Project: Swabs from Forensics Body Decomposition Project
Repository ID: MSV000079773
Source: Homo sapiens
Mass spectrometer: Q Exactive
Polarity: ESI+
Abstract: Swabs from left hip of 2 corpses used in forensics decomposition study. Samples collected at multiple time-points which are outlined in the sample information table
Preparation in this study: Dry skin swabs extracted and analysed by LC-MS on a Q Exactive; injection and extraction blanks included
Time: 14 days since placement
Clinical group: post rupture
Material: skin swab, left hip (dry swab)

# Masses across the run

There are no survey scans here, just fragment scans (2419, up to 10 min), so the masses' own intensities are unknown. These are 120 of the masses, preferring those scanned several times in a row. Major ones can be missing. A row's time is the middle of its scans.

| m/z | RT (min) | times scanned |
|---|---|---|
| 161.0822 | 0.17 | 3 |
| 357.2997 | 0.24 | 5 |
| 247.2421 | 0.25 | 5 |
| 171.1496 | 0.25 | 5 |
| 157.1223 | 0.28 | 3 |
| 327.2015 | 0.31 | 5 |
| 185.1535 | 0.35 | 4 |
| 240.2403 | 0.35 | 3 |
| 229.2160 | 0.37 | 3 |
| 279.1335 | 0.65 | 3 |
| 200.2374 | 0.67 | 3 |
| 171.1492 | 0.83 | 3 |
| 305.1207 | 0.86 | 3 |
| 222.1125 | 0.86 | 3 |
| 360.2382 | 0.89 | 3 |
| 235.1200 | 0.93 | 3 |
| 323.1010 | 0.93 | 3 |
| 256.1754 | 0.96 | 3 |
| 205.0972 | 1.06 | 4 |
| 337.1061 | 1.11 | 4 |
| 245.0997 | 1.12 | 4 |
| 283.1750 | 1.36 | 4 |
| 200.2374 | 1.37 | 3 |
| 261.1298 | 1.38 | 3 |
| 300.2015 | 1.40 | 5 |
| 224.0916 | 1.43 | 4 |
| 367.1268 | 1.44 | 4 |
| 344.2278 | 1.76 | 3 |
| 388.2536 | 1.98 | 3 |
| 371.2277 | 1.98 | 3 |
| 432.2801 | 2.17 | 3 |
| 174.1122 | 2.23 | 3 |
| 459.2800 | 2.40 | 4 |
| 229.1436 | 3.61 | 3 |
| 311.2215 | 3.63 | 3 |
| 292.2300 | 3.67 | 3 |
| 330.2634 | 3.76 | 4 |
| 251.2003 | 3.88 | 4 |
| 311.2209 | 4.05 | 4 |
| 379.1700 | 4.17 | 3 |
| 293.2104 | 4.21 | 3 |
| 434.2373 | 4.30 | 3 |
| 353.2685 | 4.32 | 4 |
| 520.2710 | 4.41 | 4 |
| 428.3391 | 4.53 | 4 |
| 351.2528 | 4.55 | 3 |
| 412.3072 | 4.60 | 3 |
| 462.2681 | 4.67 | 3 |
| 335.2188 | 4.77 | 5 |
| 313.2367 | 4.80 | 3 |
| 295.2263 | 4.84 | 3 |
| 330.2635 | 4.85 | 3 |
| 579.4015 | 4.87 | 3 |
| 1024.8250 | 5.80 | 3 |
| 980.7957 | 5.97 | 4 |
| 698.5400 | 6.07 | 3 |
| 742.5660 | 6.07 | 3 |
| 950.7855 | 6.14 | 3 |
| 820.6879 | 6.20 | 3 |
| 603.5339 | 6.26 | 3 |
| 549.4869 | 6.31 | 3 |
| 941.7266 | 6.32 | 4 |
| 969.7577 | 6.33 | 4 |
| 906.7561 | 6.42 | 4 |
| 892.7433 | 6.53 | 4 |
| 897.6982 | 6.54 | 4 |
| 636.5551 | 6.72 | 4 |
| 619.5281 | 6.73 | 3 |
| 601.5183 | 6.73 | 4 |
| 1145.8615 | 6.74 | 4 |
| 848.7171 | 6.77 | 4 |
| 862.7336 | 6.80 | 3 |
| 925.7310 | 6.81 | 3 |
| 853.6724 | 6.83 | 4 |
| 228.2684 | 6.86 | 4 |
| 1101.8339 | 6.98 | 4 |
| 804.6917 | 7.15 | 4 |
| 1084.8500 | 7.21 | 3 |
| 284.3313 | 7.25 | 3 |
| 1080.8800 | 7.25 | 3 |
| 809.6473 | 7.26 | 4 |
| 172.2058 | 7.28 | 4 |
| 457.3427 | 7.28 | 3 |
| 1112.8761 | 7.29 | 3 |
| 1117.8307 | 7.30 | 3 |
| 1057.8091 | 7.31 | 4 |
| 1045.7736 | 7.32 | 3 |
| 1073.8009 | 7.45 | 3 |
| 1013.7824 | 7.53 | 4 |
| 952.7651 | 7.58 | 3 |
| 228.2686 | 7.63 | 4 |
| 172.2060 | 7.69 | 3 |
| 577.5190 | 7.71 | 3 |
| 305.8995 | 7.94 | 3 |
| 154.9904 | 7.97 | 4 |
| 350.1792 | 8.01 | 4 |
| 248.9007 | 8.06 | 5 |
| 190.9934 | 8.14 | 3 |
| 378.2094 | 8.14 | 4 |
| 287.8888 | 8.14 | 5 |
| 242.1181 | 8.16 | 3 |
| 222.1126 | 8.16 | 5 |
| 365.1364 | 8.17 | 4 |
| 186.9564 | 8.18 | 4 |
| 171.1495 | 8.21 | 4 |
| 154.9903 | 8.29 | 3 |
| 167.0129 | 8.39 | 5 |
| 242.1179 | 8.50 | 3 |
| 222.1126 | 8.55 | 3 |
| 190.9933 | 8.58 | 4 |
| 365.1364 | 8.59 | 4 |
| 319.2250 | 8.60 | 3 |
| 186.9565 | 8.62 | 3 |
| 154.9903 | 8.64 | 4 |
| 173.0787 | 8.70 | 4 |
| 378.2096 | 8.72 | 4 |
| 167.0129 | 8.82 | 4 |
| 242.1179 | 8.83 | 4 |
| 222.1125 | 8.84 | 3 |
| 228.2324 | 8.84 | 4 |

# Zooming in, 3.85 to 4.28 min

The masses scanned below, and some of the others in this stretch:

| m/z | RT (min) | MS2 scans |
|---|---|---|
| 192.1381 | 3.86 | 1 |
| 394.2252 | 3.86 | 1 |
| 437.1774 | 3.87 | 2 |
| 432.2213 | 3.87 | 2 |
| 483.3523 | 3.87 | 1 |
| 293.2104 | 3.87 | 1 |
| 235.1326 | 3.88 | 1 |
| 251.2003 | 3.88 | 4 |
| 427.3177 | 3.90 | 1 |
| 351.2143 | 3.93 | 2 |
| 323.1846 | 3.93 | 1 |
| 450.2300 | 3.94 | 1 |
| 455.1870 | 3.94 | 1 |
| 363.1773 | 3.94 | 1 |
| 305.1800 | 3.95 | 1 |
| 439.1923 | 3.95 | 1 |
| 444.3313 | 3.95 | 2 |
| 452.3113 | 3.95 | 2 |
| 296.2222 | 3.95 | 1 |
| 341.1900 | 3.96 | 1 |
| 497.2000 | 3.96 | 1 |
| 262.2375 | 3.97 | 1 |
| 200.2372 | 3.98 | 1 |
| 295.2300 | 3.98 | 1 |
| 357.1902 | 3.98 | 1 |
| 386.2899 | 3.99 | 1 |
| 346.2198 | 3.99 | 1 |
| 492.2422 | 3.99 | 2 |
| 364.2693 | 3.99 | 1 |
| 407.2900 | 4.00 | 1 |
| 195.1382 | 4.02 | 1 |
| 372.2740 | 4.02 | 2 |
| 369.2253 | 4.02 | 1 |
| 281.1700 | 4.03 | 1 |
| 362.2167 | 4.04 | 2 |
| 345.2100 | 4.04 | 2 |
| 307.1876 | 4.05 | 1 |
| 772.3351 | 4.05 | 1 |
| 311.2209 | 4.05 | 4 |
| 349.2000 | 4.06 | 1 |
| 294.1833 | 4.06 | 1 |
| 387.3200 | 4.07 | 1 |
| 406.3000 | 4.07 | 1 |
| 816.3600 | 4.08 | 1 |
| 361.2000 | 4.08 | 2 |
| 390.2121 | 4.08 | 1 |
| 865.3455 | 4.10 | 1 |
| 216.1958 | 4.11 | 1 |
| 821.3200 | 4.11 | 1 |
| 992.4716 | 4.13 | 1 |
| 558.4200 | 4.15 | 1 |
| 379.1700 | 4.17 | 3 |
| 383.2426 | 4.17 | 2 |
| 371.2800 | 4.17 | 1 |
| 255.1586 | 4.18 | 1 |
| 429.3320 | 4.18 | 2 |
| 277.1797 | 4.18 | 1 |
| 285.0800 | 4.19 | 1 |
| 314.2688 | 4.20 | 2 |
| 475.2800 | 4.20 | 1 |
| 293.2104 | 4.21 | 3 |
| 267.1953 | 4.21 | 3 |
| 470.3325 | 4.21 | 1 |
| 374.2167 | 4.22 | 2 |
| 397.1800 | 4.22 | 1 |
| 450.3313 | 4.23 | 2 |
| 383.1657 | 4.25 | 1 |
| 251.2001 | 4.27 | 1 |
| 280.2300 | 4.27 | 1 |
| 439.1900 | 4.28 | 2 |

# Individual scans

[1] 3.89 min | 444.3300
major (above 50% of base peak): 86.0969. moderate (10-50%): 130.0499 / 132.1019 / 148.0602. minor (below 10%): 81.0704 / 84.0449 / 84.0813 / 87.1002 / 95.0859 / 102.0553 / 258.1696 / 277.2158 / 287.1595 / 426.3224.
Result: Assigned ions: 132.1019 C6H14NO2+, 86.0969 C5H12N+. C24H46NO6+; most likely C24H45NO6 as [M+H]+. No structure assigned. Class: Carboxylic acids and derivatives.

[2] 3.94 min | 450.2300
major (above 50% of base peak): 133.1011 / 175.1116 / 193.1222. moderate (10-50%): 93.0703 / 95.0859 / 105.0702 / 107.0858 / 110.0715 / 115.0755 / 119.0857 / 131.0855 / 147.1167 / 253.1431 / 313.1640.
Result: Small ions: 147.1167 C11H15+, 119.0857 C9H11+, 105.0702 C8H9+, 95.0859 C7H11+, 93.0703 C7H9+. No confident formula. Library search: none.

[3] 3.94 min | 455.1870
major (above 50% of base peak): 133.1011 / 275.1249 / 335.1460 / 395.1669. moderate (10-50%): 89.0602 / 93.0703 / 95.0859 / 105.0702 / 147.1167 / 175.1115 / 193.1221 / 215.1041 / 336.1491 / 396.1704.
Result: Losses from the precursor: C2H4O2 to 395.1669, C6H12O6 to 275.1249. Small ions: 147.1167 C11H15+, 105.0702 C8H9+, 95.0859 C7H11+, 93.0703 C7H9+, 89.0602 C4H9O2+. No confident formula. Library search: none.

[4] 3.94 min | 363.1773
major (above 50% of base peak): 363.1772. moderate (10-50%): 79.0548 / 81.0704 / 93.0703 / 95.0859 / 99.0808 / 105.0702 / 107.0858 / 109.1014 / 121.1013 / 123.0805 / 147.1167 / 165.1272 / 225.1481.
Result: Assigned ions: 165.1272 C11H17O+, 81.0704 C6H9+. Tentative composition C18H28NaO6+.

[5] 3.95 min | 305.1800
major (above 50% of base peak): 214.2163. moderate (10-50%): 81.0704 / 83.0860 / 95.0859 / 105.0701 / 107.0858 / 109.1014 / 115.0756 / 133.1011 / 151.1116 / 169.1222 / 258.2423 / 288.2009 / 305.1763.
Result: Small ions: 109.1014 C8H13+, 105.0701 C8H9+, 95.0859 C7H11+, 83.0860 C6H11+, 81.0704 C6H9+. No confident formula. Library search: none.

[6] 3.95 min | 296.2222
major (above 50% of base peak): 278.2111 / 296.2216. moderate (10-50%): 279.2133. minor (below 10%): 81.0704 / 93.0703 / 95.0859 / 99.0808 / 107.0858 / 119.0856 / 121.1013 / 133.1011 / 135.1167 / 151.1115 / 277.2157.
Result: Assigned ions: 278.2111 C17H28NO2+, 95.0859 C7H11+, 81.0704 C6H9+. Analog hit: FA 18:3;O | [M+H]+ | delta +0.9952 | +N -CH. 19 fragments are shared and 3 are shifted. Likely C17H29NO3, observed as [M+H]+. The formula is firmer than the structure.

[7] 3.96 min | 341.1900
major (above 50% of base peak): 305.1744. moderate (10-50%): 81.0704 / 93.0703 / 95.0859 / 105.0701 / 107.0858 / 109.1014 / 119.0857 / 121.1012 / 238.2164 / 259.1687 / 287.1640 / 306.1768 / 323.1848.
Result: Small ions: 109.1014 C8H13+, 105.0701 C8H9+, 95.0859 C7H11+, 93.0703 C7H9+, 81.0704 C6H9+. No confident formula. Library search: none.

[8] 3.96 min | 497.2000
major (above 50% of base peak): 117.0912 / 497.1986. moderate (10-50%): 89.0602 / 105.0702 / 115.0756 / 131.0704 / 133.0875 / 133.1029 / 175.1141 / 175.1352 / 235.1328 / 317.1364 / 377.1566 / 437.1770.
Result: Losses from the precursor: C6H12O6 to 317.1364. Tentative composition C22H34NaO11+. A better scan would help confirm this.

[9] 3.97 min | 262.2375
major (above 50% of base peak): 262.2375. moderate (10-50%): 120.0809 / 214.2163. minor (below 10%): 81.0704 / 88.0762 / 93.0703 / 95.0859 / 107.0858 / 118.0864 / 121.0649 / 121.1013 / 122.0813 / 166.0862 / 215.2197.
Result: Assigned ions: 214.2163 C13H28NO+, 122.0813 C4H12NO3+. Tentative composition C14H32NO3+.

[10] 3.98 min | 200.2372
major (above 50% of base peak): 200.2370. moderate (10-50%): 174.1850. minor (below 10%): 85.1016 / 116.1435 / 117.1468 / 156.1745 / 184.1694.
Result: Fragment formulas: 156.1745 C10H22N+, 116.1435 C7H18N+. Tentative composition C13H30N+.

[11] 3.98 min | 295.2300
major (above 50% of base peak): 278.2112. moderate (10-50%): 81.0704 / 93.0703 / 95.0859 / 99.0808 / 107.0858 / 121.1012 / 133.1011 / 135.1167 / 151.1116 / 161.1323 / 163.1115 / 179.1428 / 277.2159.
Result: Small ions: 95.0859 C7H11+, 93.0703 C7H9+, 81.0704 C6H9+. No confident formula. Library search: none.

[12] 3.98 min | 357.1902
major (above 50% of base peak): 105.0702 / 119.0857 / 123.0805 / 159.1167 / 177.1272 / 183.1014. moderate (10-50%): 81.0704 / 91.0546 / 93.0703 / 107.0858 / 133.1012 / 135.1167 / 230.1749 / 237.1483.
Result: Peaks explained: 159.1167 C12H15+, 123.0805 C8H11O+, 119.0857 C9H11+. The ion is C18H29O7+.

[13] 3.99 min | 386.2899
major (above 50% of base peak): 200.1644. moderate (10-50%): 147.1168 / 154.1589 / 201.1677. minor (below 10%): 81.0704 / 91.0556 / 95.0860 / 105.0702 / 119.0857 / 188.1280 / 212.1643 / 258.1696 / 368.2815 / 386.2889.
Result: Tentative composition C21H40NO5+.

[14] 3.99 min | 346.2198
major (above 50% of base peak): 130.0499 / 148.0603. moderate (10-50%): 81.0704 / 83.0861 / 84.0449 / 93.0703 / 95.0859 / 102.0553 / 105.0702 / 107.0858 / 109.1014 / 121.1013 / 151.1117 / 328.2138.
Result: Tentative composition C17H32NO6+. A better scan would help confirm this.

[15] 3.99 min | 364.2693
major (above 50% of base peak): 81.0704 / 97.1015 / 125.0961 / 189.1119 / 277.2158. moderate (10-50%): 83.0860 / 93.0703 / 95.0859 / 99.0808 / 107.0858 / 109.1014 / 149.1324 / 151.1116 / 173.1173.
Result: Assigned ions: 189.1119 C9H17O4+, 125.0961 C8H13O+. C18H38NO6+; most likely C18H34O6 as [M+NH4]+. No structure assigned.

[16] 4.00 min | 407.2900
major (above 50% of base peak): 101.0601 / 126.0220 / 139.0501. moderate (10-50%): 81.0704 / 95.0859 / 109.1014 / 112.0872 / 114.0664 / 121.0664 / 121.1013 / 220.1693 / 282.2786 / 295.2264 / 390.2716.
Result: Formula candidates: C23H39N2O4+ 0.52. If right, neutral C23H38N2O4, [M+H]+. Under C23H39N2O4+: fragment formulas: 295.2264 C18H31O3+, 282.2786 C18H36NO+, 220.1693 C14H22NO+, 139.0501 C6H7N2O2+, 101.0601 C5H9O2+, 95.0859 C7H11+. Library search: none.

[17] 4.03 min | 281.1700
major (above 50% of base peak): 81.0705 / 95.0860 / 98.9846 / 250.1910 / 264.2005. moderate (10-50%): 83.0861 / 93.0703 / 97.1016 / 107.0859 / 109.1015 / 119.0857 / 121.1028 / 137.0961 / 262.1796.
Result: Small ions: 109.1015 C8H13+, 97.1016 C7H13+, 95.0860 C7H11+, 93.0703 C7H9+, 81.0705 C6H9+. No confident formula. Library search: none.

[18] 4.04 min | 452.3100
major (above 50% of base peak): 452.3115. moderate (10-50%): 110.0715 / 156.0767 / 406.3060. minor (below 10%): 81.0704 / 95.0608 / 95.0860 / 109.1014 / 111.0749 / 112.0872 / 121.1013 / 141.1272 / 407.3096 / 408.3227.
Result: Assigned ions: 156.0767 C6H10N3O2+, 110.0715 C5H8N3+. C24H42N3O5+; most likely C24H41N3O5 as [M+H]+. No structure assigned. Class: Carboxylic acids and derivatives.
Candidates for C24H41N3O5 [M+H]+, with the chance of each: O=C(O)CCCCCCCCCCCCCCCCC(=O)NC(Cc1cnc[nH]1)C(=O)O (in silico): 0.12 | O=C(CCCCCCCC1OC1CCCCCCCCO)NC(Cc1cnc[nH]1)C(=O)O (in silico): 0.04 | other: 0.84

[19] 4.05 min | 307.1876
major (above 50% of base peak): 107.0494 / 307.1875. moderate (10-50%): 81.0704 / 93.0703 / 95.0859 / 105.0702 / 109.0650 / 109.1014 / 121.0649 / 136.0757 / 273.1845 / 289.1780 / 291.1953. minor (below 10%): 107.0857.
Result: Peaks explained: 289.1780 C16H26NaO3+, 107.0494 C7H7O+. C16H28NaO4+; most likely C16H28O4 as [M+Na]+. No structure assigned.

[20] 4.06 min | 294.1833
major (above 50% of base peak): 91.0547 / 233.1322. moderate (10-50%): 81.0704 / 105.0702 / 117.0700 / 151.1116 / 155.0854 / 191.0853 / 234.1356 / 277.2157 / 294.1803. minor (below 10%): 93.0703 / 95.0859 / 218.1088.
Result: Peaks explained: 233.1322 C18H17+, 105.0702 C8H9+, 91.0547 C7H7+. The ion is C20H24NO+. Class: Dibenzocycloheptenes.

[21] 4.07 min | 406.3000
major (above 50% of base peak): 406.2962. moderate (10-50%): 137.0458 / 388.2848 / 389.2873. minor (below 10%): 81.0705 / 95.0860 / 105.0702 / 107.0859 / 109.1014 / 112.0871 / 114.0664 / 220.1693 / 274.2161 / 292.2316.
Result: Small ions: 114.0664 C4H8N3O+, 112.0871 C5H10N3+, 105.0702 C8H9+, 95.0860 C7H11+, 81.0705 C6H9+. No confident formula. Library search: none.

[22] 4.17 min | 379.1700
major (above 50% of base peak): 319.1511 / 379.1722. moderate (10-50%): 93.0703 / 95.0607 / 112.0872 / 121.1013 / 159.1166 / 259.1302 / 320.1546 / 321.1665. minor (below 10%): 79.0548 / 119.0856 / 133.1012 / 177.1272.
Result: Fragment formulas: 321.1665 C16H26NaO5+, 319.1511 C16H24NaO5+, 259.1302 C14H20NaO3+, 177.1272 C12H17O+, 159.1166 C12H15+, 93.0703 C7H9+. C18H28NaO7+; most likely C18H28O7 as [M+Na]+. No structure assigned.

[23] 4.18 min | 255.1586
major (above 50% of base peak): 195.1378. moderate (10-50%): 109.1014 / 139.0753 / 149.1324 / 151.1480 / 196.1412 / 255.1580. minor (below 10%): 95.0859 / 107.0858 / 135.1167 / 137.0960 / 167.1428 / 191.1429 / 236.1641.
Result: Fragment formulas: 195.1378 C12H19O2+, 149.1324 C11H17+, 139.0753 C8H11O2+, 109.1014 C8H13+. The ion is C14H23O4+.

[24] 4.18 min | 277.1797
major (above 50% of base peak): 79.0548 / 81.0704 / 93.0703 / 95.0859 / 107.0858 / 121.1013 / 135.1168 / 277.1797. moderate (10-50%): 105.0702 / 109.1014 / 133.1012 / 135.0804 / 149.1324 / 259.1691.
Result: Assigned product ions: 107.0858 C8H11+, 95.0859 C7H11+. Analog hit: FA 18:2;O3 | [M+H-2H2O]+ | delta -16.0313 | -CH4. (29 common, 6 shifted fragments) Ion formula C17H25O3+. Treat the relationship as a lead only.

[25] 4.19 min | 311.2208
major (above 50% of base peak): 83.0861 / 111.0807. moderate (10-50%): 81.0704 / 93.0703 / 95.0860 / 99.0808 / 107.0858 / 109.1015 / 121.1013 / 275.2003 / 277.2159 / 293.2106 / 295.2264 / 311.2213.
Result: Appears at about the same time as scan 15, and together they fit one molecule, C18H34O6, as [M+NH4]+ there and [M+H-2H2O]+ here. So this ion is probably C18H31O4+.

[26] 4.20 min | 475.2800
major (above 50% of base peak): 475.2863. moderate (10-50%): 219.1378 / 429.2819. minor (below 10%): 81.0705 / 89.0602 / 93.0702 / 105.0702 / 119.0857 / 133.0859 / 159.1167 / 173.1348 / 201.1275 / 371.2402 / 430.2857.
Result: Small ions: 159.1167 C12H15+, 119.0857 C9H11+, 105.0702 C8H9+, 89.0602 C4H9O2+, 81.0705 C6H9+. No confident formula. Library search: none.

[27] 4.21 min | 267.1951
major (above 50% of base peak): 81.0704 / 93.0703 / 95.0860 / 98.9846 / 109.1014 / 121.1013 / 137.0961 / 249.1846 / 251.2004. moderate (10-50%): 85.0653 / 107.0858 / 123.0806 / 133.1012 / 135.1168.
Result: Losses from the precursor: H2O to 249.1846. Small ions: 109.1014 C8H13+, 107.0858 C8H11+, 95.0860 C7H11+, 93.0703 C7H9+, 81.0704 C6H9+. No confident formula. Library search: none.

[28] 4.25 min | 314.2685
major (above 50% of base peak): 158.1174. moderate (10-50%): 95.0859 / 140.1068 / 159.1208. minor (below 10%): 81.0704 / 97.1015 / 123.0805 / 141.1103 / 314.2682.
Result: Fragments: 158.1174 C8H16NO2+, 140.1068 C8H14NO+, 97.1015 C7H13+, 95.0859 C7H11+. The ion is C18H36NO3+.

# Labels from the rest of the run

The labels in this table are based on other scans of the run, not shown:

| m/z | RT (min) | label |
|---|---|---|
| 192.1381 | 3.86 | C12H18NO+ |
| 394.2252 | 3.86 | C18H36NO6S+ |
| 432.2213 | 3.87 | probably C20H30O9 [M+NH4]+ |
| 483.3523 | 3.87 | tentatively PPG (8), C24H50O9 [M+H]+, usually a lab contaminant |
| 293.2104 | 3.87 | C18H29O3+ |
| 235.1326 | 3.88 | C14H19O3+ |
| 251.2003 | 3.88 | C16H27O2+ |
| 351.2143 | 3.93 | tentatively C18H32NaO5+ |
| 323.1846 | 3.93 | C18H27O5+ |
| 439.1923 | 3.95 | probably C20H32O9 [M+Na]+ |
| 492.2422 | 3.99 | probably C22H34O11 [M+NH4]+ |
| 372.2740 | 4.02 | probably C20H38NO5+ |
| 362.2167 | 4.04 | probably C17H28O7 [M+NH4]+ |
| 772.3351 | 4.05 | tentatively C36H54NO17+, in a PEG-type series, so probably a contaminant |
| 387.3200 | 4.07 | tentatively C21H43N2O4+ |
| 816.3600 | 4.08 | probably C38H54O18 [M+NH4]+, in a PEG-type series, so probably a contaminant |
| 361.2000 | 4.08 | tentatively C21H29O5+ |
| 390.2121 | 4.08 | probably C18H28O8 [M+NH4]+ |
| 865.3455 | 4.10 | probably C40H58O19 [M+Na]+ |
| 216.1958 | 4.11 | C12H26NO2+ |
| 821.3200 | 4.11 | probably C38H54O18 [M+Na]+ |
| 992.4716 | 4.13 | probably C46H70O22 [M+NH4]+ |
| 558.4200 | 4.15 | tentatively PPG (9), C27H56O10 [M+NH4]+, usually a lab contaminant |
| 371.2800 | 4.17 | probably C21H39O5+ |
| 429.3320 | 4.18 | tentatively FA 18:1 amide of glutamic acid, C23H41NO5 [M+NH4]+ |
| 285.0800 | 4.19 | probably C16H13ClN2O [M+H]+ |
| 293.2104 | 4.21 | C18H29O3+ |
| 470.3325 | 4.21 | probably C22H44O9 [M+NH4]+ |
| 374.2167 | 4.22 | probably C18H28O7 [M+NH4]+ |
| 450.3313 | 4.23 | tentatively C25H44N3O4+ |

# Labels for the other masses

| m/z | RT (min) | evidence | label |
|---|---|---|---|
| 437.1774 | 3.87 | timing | probably [M+Na]+ of the molecule that gives 432.2213 (C20H30O9) |
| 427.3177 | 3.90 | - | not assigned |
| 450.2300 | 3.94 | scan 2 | not assigned |
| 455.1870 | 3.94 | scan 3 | not assigned |
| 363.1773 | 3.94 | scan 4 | tentatively C18H28NaO6+ |
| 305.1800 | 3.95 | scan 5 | not assigned |
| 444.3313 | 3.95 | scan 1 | probably C24H45NO6 [M+H]+ |
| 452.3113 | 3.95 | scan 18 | probably C24H41N3O5 [M+H]+ |
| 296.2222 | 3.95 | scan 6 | probably C17H29NO3 [M+H]+ |
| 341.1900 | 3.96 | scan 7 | not assigned |
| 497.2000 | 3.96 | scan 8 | tentatively C22H34NaO11+ |
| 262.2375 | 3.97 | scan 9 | tentatively C14H32NO3+ |
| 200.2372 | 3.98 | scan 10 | tentatively C13H30N+ |
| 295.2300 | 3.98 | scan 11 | not assigned |
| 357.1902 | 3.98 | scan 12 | C18H29O7+ |
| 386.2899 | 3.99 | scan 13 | tentatively C21H40NO5+ |
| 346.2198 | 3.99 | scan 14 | tentatively C17H32NO6+ |
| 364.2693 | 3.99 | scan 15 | probably C18H34O6 [M+NH4]+ |
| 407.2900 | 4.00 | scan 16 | not assigned |
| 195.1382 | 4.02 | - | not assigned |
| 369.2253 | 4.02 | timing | probably [M+Na]+ of the molecule that gives 364.2693 (C18H34O6) |
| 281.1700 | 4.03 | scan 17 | not assigned |
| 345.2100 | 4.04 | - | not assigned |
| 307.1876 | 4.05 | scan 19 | probably C16H28O4 [M+Na]+ |
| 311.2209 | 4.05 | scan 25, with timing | probably [M+H-2H2O]+ of the molecule that gives 364.2693 (C18H34O6) |
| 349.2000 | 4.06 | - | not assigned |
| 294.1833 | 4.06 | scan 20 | C20H24NO+ |
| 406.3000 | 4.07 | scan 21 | not assigned |
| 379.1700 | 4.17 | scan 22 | probably C18H28O7 [M+Na]+ |
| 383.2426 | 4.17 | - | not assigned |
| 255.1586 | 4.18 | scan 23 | C14H23O4+ |
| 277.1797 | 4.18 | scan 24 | C17H25O3+ |
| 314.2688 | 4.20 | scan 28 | C18H36NO3+ |
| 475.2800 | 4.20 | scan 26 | not assigned |
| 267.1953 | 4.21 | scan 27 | not assigned |
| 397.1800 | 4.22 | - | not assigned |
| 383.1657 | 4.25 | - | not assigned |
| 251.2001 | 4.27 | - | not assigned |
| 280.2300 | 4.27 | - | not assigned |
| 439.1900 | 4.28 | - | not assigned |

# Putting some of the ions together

- At 3.87 min, 2 masses probably come from one molecule, C20H30O9: 432.2213 [M+NH4]+ and 437.1774 [M+Na]+.
- At 3.99 min, 3 masses probably come from one molecule, C18H34O6: 364.2693 [M+NH4]+, 369.2253 [M+Na]+ and 311.2209 [M+H-2H2O]+.